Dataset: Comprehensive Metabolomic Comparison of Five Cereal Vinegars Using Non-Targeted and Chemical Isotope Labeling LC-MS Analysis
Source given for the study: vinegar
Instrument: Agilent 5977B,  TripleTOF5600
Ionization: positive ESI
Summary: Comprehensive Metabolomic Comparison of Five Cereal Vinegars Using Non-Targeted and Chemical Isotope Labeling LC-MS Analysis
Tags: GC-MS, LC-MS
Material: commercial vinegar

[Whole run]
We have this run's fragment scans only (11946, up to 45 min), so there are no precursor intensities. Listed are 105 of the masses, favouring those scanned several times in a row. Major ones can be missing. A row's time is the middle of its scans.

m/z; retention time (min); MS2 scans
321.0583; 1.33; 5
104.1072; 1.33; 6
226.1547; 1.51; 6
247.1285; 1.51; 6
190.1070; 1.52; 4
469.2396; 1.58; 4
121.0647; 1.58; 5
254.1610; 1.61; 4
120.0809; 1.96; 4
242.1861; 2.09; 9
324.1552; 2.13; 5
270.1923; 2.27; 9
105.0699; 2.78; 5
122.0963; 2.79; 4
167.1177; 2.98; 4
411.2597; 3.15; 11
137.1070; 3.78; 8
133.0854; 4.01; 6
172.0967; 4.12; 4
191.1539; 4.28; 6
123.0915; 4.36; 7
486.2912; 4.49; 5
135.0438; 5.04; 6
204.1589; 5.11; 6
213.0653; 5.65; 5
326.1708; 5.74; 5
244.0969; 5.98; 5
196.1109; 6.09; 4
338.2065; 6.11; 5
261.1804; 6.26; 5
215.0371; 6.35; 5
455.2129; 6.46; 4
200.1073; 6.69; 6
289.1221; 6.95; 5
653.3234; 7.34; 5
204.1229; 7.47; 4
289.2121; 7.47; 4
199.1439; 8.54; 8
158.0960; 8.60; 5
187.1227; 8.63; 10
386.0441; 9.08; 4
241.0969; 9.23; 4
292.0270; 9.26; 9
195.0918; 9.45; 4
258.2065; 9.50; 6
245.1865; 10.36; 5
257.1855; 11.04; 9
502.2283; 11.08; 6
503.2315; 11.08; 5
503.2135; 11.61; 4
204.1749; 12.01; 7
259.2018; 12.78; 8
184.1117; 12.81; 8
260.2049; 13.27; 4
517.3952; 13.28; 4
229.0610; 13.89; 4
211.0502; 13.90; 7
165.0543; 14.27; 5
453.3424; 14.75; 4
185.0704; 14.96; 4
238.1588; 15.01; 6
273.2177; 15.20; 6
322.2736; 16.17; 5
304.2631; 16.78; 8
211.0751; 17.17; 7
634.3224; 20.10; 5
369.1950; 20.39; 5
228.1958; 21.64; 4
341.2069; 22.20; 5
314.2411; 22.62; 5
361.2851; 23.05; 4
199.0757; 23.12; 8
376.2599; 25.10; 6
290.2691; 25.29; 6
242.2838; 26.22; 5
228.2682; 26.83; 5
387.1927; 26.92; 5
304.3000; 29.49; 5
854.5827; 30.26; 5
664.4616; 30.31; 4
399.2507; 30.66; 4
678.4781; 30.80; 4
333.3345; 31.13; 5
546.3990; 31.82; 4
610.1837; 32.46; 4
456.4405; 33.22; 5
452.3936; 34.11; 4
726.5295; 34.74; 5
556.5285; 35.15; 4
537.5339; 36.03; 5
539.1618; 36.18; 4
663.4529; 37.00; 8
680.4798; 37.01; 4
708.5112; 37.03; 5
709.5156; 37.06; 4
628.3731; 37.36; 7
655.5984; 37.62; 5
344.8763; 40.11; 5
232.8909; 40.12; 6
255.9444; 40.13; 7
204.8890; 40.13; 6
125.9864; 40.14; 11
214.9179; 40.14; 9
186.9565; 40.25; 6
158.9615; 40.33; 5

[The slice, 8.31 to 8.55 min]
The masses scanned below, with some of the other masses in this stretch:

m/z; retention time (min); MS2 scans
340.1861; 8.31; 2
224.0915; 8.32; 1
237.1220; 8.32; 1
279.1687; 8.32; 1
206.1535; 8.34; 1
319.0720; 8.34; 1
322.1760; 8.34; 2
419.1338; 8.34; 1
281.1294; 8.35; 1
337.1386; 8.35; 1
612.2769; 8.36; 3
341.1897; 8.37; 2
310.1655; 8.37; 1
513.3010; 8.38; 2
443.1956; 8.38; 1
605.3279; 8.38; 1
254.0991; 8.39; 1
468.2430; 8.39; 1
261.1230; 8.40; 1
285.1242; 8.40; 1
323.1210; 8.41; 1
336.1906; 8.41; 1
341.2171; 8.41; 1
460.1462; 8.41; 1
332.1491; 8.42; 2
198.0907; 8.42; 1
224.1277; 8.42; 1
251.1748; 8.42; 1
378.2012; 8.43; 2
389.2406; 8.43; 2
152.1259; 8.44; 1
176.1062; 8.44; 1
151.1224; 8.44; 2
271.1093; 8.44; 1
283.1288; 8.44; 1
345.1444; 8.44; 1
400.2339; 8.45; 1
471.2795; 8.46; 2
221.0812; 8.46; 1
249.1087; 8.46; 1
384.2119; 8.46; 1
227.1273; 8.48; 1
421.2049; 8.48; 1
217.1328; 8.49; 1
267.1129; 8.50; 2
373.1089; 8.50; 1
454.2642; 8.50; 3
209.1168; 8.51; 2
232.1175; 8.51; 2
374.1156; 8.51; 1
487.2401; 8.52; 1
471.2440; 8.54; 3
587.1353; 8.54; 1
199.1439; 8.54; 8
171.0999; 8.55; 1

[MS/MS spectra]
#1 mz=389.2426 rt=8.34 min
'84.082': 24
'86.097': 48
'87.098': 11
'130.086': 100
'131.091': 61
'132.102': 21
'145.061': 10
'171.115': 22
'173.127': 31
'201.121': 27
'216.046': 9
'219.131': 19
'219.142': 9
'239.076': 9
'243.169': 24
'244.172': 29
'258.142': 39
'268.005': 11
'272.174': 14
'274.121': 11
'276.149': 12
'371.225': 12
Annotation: Small ions: 86.097 C5H12N+, 84.082 C5H10N+.

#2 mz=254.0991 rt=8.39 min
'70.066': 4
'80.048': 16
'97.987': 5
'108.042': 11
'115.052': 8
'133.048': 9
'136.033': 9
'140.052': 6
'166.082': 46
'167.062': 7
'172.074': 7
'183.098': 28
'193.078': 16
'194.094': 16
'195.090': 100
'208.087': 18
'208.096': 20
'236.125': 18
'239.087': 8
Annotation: Likely formula C10H17NO5 ([M+Na]+, ion C10H17NNaO5+). Another ion of the same compound would help confirm this. (p = 0.72).
Peak formulas, by exact mass:
  70.066 C4H8N+
  80.048 C3H7NNa+
  97.987 C3NO3+
  108.042 C4H7NNaO+
  195.090 C10H13NO3+•
  208.096 C9H15NNaO3+ (loss of CH2O2)

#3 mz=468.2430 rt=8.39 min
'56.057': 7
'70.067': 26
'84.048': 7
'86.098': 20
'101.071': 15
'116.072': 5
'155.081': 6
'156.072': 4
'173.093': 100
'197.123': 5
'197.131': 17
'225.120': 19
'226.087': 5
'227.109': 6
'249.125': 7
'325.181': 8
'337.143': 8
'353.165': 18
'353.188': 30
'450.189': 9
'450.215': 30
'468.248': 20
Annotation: Small ions: 116.072 C5H10NO2+, 101.071 C4H9N2O+.

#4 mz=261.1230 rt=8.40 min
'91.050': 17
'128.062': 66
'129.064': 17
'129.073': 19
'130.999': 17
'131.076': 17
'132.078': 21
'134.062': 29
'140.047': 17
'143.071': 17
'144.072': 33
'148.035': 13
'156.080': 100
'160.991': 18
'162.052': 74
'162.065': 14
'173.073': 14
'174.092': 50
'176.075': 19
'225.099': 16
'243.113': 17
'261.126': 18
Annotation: Likely formula C14H16N2O3 ([M+H]+, ion C14H17N2O3+).

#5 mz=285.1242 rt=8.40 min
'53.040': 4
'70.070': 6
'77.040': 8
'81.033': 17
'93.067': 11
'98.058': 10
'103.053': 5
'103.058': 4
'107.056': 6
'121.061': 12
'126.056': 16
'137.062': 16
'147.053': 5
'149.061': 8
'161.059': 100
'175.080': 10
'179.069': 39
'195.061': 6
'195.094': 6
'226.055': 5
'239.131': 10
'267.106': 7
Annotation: Small ions: 126.056 C6H8NO2+, 77.040 C6H5+.

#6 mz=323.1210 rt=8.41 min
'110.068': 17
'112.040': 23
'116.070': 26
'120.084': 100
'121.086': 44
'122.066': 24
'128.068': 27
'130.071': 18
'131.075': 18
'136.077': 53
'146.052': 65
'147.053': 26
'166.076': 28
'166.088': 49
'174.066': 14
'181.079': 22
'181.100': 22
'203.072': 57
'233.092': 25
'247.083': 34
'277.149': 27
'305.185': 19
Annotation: Small ions: 166.088 C9H12NO2+, 136.077 C8H10NO+, 116.070 C5H10NO2+, 112.040 C5H6NO2+.

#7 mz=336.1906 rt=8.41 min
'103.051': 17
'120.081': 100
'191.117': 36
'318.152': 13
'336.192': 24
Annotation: Tentatively Ala-Phe-Val, CC(N)C(=O)NC(Cc1ccccc1)C(=O)NC(C(=O)O)C(C)C or a related isomer (C17H25N3O4, [M+H]+). (p = 0.52).
Peak formulas, by exact mass:
  103.051 C3H7N2O2+
  120.081 C8H10N+
  191.117 C11H15N2O+
  336.192 C17H26N3O4+ (precursor)
Structure candidates for C17H25N3O4 [M+H]+, most likely first:
  Ala-Phe-Val, CC(N)C(=O)NC(Cc1ccccc1)C(=O)NC(C(=O)O)C(C)C (0.33)
  Phe-Ala-Val, CC(NC(=O)C(N)Cc1ccccc1)C(=O)NC(C(=O)O)C(C)C (0.03)
  something else (0.64)

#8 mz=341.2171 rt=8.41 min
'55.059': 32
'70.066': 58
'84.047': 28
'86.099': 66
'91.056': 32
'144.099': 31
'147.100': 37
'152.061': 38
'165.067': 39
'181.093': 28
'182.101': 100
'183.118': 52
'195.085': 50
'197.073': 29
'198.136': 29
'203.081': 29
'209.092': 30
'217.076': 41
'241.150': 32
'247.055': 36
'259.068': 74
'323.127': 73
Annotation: Small ions: 70.066 C4H8N+.

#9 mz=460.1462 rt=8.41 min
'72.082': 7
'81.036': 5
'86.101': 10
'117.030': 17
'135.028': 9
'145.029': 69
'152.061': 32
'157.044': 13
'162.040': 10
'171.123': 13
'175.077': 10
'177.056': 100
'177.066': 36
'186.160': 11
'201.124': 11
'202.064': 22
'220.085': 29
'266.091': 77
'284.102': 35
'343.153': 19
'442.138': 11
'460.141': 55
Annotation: Tentative formulas, best first: C23H21F3N3O4+ 0.22. Losses from the precursor: H2O to 442.138. Small ions: 72.082 C4H10N+.

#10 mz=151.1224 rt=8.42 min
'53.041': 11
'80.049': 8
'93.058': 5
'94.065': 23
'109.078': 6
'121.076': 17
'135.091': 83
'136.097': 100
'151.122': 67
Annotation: Small ions: 136.097 C5H14NO3+, 121.076 C7H9N2+, 94.065 C6H8N+, 80.049 C5H6N+.

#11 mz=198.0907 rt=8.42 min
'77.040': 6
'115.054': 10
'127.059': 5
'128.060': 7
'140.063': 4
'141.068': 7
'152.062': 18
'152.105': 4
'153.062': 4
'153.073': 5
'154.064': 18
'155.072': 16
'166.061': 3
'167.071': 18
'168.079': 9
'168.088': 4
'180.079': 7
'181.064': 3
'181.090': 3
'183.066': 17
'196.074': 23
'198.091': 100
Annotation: Ion formula probably C13H12NO+. May be an in-source fragment.

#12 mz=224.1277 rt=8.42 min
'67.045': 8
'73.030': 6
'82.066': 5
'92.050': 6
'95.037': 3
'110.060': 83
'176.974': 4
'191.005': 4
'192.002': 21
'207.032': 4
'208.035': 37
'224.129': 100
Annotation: Ion formula probably C12H18NO3+. (p = 0.72).
Peak formulas, by exact mass:
  82.066 C5H8N+
  92.050 C6H6N+
  110.060 C6H8NO+
  224.129 C12H18NO3+ (precursor)

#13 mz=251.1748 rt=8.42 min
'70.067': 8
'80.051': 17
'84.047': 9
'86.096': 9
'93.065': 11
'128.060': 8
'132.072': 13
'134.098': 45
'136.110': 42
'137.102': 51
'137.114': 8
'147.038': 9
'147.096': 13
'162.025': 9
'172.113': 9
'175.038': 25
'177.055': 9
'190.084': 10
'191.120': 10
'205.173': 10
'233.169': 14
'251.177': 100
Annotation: Likely formula C14H22N2O2 ([M+H]+, ion C14H23N2O2+). Some main peaks are unassigned, so the spectrum may be mixed.

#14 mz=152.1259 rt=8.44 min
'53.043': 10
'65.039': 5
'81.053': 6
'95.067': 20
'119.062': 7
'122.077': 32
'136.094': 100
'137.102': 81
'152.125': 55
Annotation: Ion formula probably C9H15N2+. The selected precursor is its M+1 isotope peak.

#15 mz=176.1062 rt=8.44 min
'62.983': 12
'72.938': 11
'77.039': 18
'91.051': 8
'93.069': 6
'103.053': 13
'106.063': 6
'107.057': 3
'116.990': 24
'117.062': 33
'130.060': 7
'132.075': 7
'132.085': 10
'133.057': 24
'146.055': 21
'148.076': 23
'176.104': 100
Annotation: Losses from the precursor: C2H4 to 148.076. Small ions: 77.039 C6H5+.

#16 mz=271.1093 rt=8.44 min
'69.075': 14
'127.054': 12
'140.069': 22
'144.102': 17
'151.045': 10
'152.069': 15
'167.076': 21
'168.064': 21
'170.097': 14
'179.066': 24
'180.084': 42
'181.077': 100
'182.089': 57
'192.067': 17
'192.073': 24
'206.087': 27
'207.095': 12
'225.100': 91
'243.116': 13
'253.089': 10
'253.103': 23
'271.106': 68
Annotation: Losses from the precursor: CO to 243.116, CH2O2 + H2O to 207.095. Small ions: 170.097 C12H12N+.

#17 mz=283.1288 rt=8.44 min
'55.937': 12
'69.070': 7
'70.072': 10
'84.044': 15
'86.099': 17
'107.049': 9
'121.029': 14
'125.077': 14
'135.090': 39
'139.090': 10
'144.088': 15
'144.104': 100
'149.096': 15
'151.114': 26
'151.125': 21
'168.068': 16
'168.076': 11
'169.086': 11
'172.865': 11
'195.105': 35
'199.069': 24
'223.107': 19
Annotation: Ion formula probably C13H19N2O5+. Another ion of the same compound would help confirm this.

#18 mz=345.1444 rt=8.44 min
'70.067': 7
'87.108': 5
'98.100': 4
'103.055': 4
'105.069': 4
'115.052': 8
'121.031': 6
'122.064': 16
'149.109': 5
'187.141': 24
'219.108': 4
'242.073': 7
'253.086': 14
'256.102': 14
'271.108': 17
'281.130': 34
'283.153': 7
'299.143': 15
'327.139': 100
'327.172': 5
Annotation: Ion formula probably C18H21N2O5+.

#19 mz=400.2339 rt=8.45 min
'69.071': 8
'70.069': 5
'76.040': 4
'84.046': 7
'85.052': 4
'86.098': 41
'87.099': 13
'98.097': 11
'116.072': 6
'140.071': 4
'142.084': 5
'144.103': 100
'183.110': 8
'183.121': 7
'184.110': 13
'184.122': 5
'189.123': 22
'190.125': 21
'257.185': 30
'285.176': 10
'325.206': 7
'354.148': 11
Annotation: Small ions: 144.103 C7H14NO2+, 116.072 C5H10NO2+, 98.097 C6H12N+, 86.098 C5H12N+, 69.071 C5H9+.

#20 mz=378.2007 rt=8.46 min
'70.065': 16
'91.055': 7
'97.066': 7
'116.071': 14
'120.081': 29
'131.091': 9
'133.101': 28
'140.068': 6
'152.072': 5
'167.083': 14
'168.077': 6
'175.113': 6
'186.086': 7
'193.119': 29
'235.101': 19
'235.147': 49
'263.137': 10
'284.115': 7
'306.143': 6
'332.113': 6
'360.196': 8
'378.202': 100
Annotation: Small ions: 152.072 C8H10NO2+, 133.101 C10H13+, 120.081 C8H10N+, 116.071 C5H10NO2+, 97.066 C6H9O+, 91.055 C7H7+, 70.065 C4H8N+.

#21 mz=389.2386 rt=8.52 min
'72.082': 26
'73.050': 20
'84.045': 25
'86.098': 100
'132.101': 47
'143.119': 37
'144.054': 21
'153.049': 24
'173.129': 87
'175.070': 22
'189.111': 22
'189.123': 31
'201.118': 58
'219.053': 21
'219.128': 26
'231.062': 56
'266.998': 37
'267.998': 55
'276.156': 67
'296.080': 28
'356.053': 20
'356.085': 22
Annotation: Small ions: 143.119 C7H15N2O+, 86.098 C5H12N+, 84.045 C4H6NO+, 72.082 C4H10N+.

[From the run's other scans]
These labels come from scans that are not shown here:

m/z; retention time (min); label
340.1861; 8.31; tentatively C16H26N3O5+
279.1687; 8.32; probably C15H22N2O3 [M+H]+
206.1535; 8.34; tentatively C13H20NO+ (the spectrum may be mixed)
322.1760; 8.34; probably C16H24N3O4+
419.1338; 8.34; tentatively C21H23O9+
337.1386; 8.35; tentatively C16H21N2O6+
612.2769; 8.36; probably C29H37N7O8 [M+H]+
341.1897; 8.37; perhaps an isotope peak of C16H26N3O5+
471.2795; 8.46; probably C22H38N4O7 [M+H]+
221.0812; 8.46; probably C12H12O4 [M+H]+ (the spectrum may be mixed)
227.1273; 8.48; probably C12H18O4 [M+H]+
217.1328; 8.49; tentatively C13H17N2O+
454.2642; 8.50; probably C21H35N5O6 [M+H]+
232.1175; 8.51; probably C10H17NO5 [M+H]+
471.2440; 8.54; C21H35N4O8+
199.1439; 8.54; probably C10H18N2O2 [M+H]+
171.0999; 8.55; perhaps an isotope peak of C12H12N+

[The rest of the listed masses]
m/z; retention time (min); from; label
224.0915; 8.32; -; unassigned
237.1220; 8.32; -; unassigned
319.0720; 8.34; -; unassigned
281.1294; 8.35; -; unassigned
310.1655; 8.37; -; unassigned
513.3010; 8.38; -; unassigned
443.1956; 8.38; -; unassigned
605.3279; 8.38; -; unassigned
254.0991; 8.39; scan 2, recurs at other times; probably C10H17NO5 [M+Na]+ (perhaps background, or a peak's tail)
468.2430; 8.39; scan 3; unassigned
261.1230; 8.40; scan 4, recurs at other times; probably C14H16N2O3 [M+H]+ (perhaps background, or a peak's tail)
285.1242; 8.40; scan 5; unassigned
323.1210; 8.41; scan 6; unassigned
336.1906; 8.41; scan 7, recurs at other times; tentatively Ala-Phe-Val or an isomer, C17H25N3O4 [M+H]+ (perhaps background, or a peak's tail)
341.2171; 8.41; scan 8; unassigned
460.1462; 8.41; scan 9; unassigned
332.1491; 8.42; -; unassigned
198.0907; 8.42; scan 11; tentatively C13H12NO+
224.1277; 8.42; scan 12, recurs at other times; tentatively C12H18NO3+ (perhaps background, or a peak's tail)
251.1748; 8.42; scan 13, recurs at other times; probably C14H22N2O2 [M+H]+ (the spectrum may be mixed) (perhaps background, or a peak's tail)
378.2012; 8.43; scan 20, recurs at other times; unassigned (perhaps background, or a peak's tail)
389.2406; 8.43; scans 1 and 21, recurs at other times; unassigned (perhaps background, or a peak's tail)
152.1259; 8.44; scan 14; perhaps an isotope peak of C9H15N2+
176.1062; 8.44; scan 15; unassigned
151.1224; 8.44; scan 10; unassigned
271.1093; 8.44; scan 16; unassigned
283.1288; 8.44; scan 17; tentatively C13H19N2O5+
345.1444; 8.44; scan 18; tentatively C18H21N2O5+
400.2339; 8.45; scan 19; unassigned
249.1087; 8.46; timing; probably [M+Na]+ of the molecule that gives 227.1273 (C12H18O4)
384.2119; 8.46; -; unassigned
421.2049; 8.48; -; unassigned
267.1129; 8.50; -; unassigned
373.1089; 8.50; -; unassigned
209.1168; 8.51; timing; probably [M+H-H2O]+ of the molecule that gives 227.1273 (C12H18O4)
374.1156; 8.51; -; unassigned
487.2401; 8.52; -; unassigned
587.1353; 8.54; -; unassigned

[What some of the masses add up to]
- At 8.48 min, 3 masses probably come from one molecule, C12H18O4: 227.1273 [M+H]+, 249.1087 [M+Na]+ and 209.1168 [M+H-H2O]+.